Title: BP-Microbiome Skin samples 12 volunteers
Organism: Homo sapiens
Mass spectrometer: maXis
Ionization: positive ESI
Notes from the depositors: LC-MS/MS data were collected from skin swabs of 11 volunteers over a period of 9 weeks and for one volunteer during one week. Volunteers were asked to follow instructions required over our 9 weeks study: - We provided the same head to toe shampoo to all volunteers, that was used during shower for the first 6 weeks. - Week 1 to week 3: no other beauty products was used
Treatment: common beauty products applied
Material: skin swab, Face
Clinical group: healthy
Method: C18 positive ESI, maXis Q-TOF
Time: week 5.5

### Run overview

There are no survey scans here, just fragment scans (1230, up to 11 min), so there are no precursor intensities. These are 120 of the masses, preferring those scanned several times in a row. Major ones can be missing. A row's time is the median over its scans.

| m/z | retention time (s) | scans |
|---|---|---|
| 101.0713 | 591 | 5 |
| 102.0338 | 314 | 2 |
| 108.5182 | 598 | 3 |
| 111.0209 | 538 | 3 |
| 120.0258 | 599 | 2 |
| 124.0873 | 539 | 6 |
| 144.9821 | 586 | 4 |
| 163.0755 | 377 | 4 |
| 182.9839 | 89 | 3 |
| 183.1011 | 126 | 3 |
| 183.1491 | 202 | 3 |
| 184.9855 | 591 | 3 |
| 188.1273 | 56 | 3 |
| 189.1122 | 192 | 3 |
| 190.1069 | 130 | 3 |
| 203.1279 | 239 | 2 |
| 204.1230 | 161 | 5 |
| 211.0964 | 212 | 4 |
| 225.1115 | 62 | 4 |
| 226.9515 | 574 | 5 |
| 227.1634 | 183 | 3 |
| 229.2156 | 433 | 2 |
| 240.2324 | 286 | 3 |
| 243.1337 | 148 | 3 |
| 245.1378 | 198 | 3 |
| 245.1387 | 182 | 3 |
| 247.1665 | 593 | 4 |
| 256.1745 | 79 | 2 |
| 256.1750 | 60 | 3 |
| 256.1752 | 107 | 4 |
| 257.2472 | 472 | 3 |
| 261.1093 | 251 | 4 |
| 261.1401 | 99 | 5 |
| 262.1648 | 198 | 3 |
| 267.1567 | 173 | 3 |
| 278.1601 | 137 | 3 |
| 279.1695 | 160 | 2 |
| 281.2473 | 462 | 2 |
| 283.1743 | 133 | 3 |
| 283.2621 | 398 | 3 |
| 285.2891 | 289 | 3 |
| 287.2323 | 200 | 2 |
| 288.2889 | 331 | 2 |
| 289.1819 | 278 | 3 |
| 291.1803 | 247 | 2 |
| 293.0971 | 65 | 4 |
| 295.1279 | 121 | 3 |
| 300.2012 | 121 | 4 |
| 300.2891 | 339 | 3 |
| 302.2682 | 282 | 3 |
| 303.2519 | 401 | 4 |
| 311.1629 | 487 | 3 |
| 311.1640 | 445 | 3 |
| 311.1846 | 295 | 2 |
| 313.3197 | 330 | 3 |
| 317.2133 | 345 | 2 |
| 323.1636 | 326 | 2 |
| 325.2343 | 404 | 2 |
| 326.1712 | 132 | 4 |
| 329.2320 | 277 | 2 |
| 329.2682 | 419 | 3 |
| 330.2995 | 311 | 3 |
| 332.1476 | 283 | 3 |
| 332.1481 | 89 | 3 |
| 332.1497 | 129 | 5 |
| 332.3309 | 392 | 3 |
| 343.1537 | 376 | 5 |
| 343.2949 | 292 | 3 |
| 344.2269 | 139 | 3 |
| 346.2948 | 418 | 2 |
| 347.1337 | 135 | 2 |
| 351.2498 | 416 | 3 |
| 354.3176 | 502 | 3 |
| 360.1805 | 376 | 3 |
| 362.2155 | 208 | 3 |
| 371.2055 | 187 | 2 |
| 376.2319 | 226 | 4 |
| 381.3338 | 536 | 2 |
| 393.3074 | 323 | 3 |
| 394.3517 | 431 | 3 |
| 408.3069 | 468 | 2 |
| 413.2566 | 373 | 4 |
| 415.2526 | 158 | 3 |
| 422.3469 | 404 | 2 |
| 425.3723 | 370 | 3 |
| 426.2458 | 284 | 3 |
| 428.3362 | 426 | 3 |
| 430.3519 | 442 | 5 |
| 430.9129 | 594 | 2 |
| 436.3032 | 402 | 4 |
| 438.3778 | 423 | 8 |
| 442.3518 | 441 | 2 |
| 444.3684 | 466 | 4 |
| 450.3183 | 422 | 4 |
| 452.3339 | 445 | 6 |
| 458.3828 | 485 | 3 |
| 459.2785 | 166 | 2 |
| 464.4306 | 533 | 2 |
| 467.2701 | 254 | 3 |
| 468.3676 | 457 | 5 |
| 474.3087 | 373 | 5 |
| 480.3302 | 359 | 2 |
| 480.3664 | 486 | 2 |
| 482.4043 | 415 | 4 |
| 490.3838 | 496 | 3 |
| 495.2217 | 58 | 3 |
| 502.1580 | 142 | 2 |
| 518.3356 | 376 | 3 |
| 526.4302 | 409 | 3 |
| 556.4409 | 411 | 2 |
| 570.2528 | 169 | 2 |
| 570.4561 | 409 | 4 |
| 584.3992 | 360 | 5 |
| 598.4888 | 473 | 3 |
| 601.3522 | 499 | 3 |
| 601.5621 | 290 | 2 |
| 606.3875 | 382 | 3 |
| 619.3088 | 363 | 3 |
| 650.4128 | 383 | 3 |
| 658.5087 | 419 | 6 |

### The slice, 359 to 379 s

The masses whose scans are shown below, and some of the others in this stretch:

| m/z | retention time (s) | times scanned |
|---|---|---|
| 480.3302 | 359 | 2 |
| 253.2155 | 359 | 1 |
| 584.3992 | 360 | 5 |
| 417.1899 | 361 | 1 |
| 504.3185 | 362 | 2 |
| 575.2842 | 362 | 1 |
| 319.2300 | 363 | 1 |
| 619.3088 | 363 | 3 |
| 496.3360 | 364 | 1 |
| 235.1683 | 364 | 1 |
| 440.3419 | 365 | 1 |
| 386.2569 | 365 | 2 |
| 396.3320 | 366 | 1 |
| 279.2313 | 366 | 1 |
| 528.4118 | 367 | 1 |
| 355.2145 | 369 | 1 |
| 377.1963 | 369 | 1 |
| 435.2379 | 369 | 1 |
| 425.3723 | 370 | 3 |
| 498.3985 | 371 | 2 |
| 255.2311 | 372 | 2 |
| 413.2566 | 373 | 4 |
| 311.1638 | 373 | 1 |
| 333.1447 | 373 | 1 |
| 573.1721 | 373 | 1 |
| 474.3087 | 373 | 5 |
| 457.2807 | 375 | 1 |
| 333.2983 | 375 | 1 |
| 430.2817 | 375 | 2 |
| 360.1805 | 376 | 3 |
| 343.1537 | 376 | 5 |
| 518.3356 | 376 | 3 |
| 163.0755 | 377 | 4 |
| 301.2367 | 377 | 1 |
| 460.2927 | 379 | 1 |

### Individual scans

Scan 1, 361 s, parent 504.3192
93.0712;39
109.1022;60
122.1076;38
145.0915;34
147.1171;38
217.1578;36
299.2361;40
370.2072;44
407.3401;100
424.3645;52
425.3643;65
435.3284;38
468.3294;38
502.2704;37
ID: Best ion formula, uncertain: C22H50NO9S+. A better scan would help confirm this.

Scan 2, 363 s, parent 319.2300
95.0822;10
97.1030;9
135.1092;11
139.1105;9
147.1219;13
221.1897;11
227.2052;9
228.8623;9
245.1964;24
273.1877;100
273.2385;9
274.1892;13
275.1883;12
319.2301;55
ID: Mass differences fit C2H6O to 273.1877. Formula candidates: C17H35O3S+ 0.09.

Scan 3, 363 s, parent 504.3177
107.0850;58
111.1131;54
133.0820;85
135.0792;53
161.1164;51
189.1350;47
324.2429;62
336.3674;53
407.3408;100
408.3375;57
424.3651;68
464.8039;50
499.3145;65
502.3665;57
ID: Best ion formula, uncertain: C22H50NO9S+. A better scan would help confirm this. Some main peaks are unassigned, so the spectrum may be mixed.

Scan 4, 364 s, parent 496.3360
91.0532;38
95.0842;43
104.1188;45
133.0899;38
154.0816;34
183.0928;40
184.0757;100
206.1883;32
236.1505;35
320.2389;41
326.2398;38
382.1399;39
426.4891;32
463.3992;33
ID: Best ion formula, uncertain: C24H51NO7P+. A better scan would help confirm this.

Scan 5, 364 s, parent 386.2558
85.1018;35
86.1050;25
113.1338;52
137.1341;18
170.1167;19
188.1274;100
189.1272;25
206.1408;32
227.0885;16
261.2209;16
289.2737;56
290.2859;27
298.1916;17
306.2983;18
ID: Mass differences fit SO3 to 306.2983. Low-mass fragments fit 113.1338 C8H17+, 85.1018 C6H13+.

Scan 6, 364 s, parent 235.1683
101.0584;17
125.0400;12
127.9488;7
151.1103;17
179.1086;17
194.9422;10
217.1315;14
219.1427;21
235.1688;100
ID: Best ion formula, uncertain: C15H23O2+. A better scan would help confirm this.

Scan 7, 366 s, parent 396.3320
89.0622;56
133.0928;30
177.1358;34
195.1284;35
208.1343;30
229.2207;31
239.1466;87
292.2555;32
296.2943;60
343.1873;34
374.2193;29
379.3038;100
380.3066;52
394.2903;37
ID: Best ion formula, uncertain: C20H46NO6+. Some main peaks are unassigned, so the spectrum may be mixed.

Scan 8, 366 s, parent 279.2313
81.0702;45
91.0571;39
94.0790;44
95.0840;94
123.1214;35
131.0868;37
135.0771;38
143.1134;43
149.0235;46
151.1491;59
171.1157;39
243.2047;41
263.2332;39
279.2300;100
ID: Best ion formula, uncertain: C18H31O2+. Some main peaks are unassigned, so the spectrum may be mixed.

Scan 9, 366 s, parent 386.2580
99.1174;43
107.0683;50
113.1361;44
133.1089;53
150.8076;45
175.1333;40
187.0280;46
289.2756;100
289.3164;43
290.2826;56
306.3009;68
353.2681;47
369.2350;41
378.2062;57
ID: Mass differences fit SO3 to 306.3009. Low-mass fragments fit 99.1174 C7H15+.

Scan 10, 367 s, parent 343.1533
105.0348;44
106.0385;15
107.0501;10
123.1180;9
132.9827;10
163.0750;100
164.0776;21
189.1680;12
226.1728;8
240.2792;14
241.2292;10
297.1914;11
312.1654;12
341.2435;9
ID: Tentatively Di(propylene glycol) dibenzoate, CC(COCC(C)OC(=O)c1ccccc1)OC(=O)c1ccccc1 (C20H22O5, [M+H]+). (p = 0.52). Likely class: Benzene and substituted derivatives.
Fragment ions: 163.0750 C10H11O2+ (C10H12O3 lost); 123.1180 C9H15+; 107.0501 C7H7O+; 105.0348 C7H5O+
Ranked candidates for C20H22O5 [M+H]+: Di(propylene glycol) dibenzoate, CC(COCC(C)OC(=O)c1ccccc1)OC(=O)c1ccccc1 (0.52); 2-(2-benzoyloxypropoxy)propyl benzoate, CC(COC(=O)c1ccccc1)OCC(C)OC(=O)c1ccccc1 (0.07); 3-(3-benzoyloxypropoxy)propyl benzoate, O=C(OCCCOCCCOC(=O)c1ccccc1)c1ccccc1 (0.07); none of these (0.34)

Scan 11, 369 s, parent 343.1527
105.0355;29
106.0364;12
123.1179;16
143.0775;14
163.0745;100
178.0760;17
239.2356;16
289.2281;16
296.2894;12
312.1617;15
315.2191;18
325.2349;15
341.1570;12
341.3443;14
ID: [M+H]+ of C20H22O5; a weak lead is Di(propylene glycol) dibenzoate, CC(COCC(C)OC(=O)c1ccccc1)OC(=O)c1ccccc1 or something close to it. Some main peaks are unassigned, so the spectrum may be mixed.

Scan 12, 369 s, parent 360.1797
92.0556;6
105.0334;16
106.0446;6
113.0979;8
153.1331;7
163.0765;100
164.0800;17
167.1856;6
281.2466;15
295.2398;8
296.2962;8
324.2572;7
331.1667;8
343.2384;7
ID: Appears at about the same time as scan 10, and the two masses fit one molecule, C20H22O5, as [M+H]+ there and [M+NH4]+ here. The ion is then C20H26NO5+.
Fragment ions: 163.0765 C10H11O2+ (C10H15NO3 lost); 105.0334 C7H5O+

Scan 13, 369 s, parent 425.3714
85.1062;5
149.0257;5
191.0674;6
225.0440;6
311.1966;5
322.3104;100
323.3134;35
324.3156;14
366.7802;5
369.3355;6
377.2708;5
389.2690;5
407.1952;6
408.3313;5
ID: Ion C25H49N2O3+, likely [M+H]+ of C25H48N2O3; structure open. A better scan would help confirm this. (p = 0.76).
Fragment ions: 369.3355 C23H45O3+ (C2H4N2 lost); 322.3104 C21H40NO+ (C4H9NO2 lost)
Ranked candidates: CCCCCCCCC=CCCCCCCCC(=O)NCCC[N+](C)(C)CC(=O)[O-] as [M+H]+ (0.14); CCCCCCCCC=CCCCCCCCC(=O)NCCC[N+](C)(C)CC(=O)O as [M]+ (0.06); none of these (0.80)

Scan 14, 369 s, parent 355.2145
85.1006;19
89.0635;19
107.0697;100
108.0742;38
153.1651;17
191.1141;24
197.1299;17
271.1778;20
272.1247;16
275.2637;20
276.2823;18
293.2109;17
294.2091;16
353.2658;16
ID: Best ion formula, uncertain: C16H35O6S+. A better scan would help confirm this. Some main peaks are unassigned, so the spectrum may be mixed.

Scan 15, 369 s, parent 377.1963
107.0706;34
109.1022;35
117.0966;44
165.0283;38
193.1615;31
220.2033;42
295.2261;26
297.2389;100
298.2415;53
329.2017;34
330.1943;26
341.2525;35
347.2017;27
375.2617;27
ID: Best ion formula, uncertain: C16H34NaO6S+. This ion alone may not settle the call. Some main peaks are unassigned, so the spectrum may be mixed.

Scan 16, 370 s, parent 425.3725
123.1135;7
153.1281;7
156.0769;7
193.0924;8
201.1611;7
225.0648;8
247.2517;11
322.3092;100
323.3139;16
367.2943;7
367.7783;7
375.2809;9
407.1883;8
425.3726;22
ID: Best ion formula, uncertain: C25H49N2O3+. (p = 0.58).
Fragment ions: 425.3726 C25H49N2O3+ (precursor); 367.2943 C21H39N2O3+ (C4H10 lost); 322.3092 C21H40NO+ (C4H9NO2 lost); 201.1611 C10H21N2O2+; 153.1281 C10H17O+
Ranked candidates: CCCCCCCCC=CCCCCCCCC(=O)NCCC[N+](C)(C)CC(=O)[O-] as [M+H]+ (0.38); CCCCCCCCC=CCCCCCCCC(=O)NCCC[N+](C)(C)CC(=O)O as [M]+ (0.06); none of these (0.56)

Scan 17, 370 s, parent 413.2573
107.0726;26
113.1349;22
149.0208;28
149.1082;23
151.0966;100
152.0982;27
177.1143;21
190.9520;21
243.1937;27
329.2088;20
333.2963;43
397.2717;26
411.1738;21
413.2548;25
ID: Best ion formula, uncertain: C19H41O7S+. A better scan would help confirm this. Some main peaks are unassigned, so the spectrum may be mixed.

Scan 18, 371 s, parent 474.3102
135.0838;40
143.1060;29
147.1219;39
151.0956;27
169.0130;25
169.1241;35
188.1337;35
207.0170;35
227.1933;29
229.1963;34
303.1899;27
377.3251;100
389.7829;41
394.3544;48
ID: Best ion formula, uncertain: C21H48NO8S+. A better scan would help confirm this.

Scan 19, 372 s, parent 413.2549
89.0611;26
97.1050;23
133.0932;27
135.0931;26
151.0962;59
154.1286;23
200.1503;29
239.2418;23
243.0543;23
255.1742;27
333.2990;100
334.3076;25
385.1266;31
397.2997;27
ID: Best ion formula, uncertain: C19H41O7S+. A better scan would help confirm this.

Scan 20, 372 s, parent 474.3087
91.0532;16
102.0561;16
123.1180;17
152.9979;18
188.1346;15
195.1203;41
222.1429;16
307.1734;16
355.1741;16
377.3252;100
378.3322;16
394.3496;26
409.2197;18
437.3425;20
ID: Ion C21H48NO8S+, likely [M+NH4]+ of C21H44O8S; structure open. (p = 0.75). Likely class: Organic sulfuric acids and derivatives. A better scan would help confirm this.
Fragment ions: 377.3252 C21H45O5+ (H3NO3S lost); 195.1203 C12H19S+; 123.1180 C9H15+; 91.0532 C7H7+
Ranked candidates for C21H44O8S [M+NH4]+: CCCCCCCCCCCCCOCCOCCOCCOCCOS(=O)(=O)O (0.37); none of these (0.63)

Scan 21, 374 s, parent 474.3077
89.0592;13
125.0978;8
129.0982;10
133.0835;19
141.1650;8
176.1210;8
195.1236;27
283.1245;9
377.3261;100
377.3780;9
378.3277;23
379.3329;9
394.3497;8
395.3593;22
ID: Ion C21H48NO8S+, likely [M+NH4]+ of C21H44O8S; structure open. (p = 0.75). Likely class: Organic sulfuric acids and derivatives. A better scan would help confirm this.
Fragment ions: 377.3261 C21H45O5+ (H3NO3S lost); 195.1236 C8H19O5+; 141.1650 C10H21+; 89.0592 C4H9O2+
Ranked candidates for C21H44O8S [M+NH4]+: CCCCCCCCCCCCCOCCOCCOCCOCCOS(=O)(=O)O (0.37); none of these (0.63)

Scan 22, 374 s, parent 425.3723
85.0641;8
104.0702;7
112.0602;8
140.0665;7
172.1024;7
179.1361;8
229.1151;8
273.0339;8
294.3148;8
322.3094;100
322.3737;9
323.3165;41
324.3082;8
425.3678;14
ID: Ion C25H49N2O3+, likely [M+H]+ of C25H48N2O3; structure open. A better scan would help confirm this. (p = 0.77).
Fragment ions: 322.3094 C21H40NO+ (C4H9NO2 lost); 294.3148 C20H40N+ (C5H9NO3 lost); 104.0702 C4H10NO2+; 85.0641 C5H9O+
Ranked candidates: CCCCCCCCC=CCCCCCCCC(=O)NCCC[N+](C)(C)CC(=O)[O-] as [M+H]+ (0.21); CCCCCCCCC=CCCCCCCCC(=O)NCCC[N+](C)(C)CC(=O)O as [M]+ (0.08); none of these (0.71)

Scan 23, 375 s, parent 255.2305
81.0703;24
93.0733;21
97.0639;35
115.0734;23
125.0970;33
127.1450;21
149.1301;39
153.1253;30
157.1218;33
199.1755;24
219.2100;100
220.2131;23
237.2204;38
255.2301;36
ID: Tentatively the lipid FA 16:1 (C16H30O2, [M+H]+). Some main peaks are unassigned, so the spectrum may be mixed.

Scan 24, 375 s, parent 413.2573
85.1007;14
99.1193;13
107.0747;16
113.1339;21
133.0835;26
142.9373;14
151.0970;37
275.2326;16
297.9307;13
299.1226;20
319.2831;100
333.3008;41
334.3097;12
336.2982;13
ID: Best ion formula, uncertain: C19H41O7S+. A better scan would help confirm this.

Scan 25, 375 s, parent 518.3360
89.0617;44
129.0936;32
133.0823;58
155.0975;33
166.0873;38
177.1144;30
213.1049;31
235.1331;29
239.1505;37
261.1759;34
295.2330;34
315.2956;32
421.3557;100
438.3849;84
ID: Best ion formula, uncertain: C23H52NO9S+. This ion alone may not settle the call.

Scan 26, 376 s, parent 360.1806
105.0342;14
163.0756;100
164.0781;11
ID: Comes out with scan 10, and together they fit one molecule, C20H22O5, as [M+H]+ there and [M+NH4]+ here. Tentatively Di(propylene glycol) dibenzoate, CC(COCC(C)OC(=O)c1ccccc1)OC(=O)c1ccccc1 (C20H22O5, [M+NH4]+). (p = 0.63). Likely class: Benzene and substituted derivatives.
Fragment ions: 163.0756 C10H11O2+ (C10H15NO3 lost); 105.0342 C7H5O+
Ranked candidates for C20H22O5 [M+NH4]+: Di(propylene glycol) dibenzoate, CC(COCC(C)OC(=O)c1ccccc1)OC(=O)c1ccccc1 (0.63); 2-(2-benzoyloxypropoxy)propyl benzoate, CC(COC(=O)c1ccccc1)OCC(C)OC(=O)c1ccccc1 (0.14); 2-(1-benzoyloxypropan-2-yloxy)propyl benzoate, CC(COC(=O)c1ccccc1)OC(C)COC(=O)c1ccccc1 (0.06); 3-(3-benzoyloxypropoxy)propyl benzoate, O=C(OCCCOCCCOC(=O)c1ccccc1)c1ccccc1 (0.04); none of these (0.13)

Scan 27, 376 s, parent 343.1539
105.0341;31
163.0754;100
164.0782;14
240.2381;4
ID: [M+H]+ of C20H22O5; probably Di(propylene glycol) dibenzoate, CC(COCC(C)OC(=O)c1ccccc1)OC(=O)c1ccccc1 or a near isomer. A better scan would help confirm this. (p = 0.70).
Fragment ions: 163.0754 C10H11O2+ (C10H12O3 lost); 105.0341 C7H5O+
Ranked candidates for C20H22O5 [M+H]+: Di(propylene glycol) dibenzoate, CC(COCC(C)OC(=O)c1ccccc1)OC(=O)c1ccccc1 (0.47); 2-(2-benzoyloxypropoxy)propyl benzoate, CC(COC(=O)c1ccccc1)OCC(C)OC(=O)c1ccccc1 (0.05); 3-(3-benzoyloxypropoxy)propyl benzoate, O=C(OCCCOCCCOC(=O)c1ccccc1)c1ccccc1 (0.05); none of these (0.43)

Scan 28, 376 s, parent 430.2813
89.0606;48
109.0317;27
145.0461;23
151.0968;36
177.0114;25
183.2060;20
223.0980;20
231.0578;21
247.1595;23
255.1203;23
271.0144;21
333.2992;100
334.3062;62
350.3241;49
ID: Best ion formula, uncertain: C19H44NO7S+. A better scan would help confirm this.

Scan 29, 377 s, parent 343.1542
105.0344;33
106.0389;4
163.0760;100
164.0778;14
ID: [M+H]+ of C20H22O5; probably Di(propylene glycol) dibenzoate, CC(COCC(C)OC(=O)c1ccccc1)OC(=O)c1ccccc1 or a near isomer. A better scan would help confirm this. (p = 0.70).
Fragment ions: 163.0760 C10H11O2+ (C10H12O3 lost); 105.0344 C7H5O+
Ranked candidates for C20H22O5 [M+H]+: Di(propylene glycol) dibenzoate, CC(COCC(C)OC(=O)c1ccccc1)OC(=O)c1ccccc1 (0.47); 2-(2-benzoyloxypropoxy)propyl benzoate, CC(COC(=O)c1ccccc1)OCC(C)OC(=O)c1ccccc1 (0.05); 3-(3-benzoyloxypropoxy)propyl benzoate, O=C(OCCCOCCCOC(=O)c1ccccc1)c1ccccc1 (0.05); none of these (0.43)

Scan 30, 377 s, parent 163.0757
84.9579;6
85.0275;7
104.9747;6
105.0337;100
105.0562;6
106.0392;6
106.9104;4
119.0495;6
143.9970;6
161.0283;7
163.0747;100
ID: Ion C10H11O2+, likely [M+H]+ of C10H10O2; structure open. (p = 0.80).
Fragment ions: 163.0747 C10H11O2+ (precursor); 119.0495 C8H7O+ (C2H4O lost); 105.0337 C7H5O+ (C3H6O lost); 85.0275 C4H5O2+ (C6H6 lost)
Ranked candidates for C10H10O2 [M+H]+: 3-methyl-2,4-benzodioxepine, CC1OC=c2ccccc2=CO1 (0.26); Benzoylacetone, CC(=O)CC(=O)c1ccccc1 (0.17); 1-(7-methoxycyclohepta-1,3,4,6-tetraen-1-yl)ethanone, COC1=CC=C=CC=C1C(C)=O (0.16); none of these (0.41)

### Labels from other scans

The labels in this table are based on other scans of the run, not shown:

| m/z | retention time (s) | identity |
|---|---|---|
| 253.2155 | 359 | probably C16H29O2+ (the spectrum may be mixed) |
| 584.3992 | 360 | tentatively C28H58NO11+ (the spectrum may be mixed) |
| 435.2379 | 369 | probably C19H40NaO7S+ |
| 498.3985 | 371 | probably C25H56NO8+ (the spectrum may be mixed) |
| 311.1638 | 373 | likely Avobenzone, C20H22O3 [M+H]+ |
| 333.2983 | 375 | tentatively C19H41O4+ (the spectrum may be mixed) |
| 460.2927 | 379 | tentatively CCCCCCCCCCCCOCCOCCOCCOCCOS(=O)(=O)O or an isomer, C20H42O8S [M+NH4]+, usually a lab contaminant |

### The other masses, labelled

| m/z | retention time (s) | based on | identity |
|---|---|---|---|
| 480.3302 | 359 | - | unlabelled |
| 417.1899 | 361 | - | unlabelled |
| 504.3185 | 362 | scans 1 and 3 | tentatively C22H50NO9S+ |
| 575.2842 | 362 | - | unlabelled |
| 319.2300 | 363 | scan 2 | unlabelled |
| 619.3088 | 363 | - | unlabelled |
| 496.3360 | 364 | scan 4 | tentatively C24H51NO7P+ |
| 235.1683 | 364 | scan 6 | tentatively C15H23O2+ |
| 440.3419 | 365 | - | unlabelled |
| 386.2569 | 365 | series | likely a PEG-type polymer or detergent, in a series with steps of C2H4O |
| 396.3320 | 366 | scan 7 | tentatively C20H46NO6+ (the spectrum may be mixed) |
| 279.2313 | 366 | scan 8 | tentatively C18H31O2+ (the spectrum may be mixed) |
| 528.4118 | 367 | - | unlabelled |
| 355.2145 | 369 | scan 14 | tentatively C16H35O6S+ (the spectrum may be mixed) |
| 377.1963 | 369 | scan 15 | tentatively C16H34NaO6S+ (the spectrum may be mixed) |
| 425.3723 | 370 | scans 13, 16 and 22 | probably C25H48N2O3 [M+H]+ |
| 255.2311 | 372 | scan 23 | tentatively FA 16:1, C16H30O2 [M+H]+ (the spectrum may be mixed) |
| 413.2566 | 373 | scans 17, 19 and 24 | tentatively C19H41O7S+ (the spectrum may be mixed) |
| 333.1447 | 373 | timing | probably [M+Na]+ of the molecule that gives 311.1638 (likely Avobenzone) |
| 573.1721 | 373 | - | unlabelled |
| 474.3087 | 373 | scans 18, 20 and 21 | probably C21H44O8S [M+NH4]+, in a PEG-type series, so probably a contaminant |
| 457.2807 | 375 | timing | probably [M+H]+ of the molecule that gives 474.3087 (C21H44O8S), in a PEG-type series, so probably a contaminant |
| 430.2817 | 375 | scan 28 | tentatively C19H44NO7S+, in a PEG-type series, so probably a contaminant |
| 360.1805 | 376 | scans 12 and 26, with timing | probably [M+NH4]+ of the molecule that gives 343.1537 (likely Di(propylene glycol) dibenzoate or an isomer), usually a lab contaminant |
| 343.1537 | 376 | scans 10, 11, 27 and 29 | likely Di(propylene glycol) dibenzoate or an isomer, C20H22O5 [M+H]+, usually a lab contaminant |
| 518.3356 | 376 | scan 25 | tentatively C23H52NO9S+, in a PEG-type series, so probably a contaminant |
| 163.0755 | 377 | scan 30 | probably C10H10O2 [M+H]+ |
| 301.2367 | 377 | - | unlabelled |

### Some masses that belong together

- At 373 s, 2 masses probably come from one molecule, likely Avobenzone (C20H22O3): 311.1638 [M+H]+ and 333.1447 [M+Na]+.
- At 373 s, 2 masses probably come from one molecule, C21H44O8S, in a PEG-type series, so probably a contaminant: 474.3087 [M+NH4]+ and 457.2807 [M+H]+.
- At 376 s, 2 masses probably come from one molecule, likely Di(propylene glycol) dibenzoate or an isomer (C20H22O5), usually a lab contaminant: 343.1537 [M+H]+ and 360.1805 [M+NH4]+.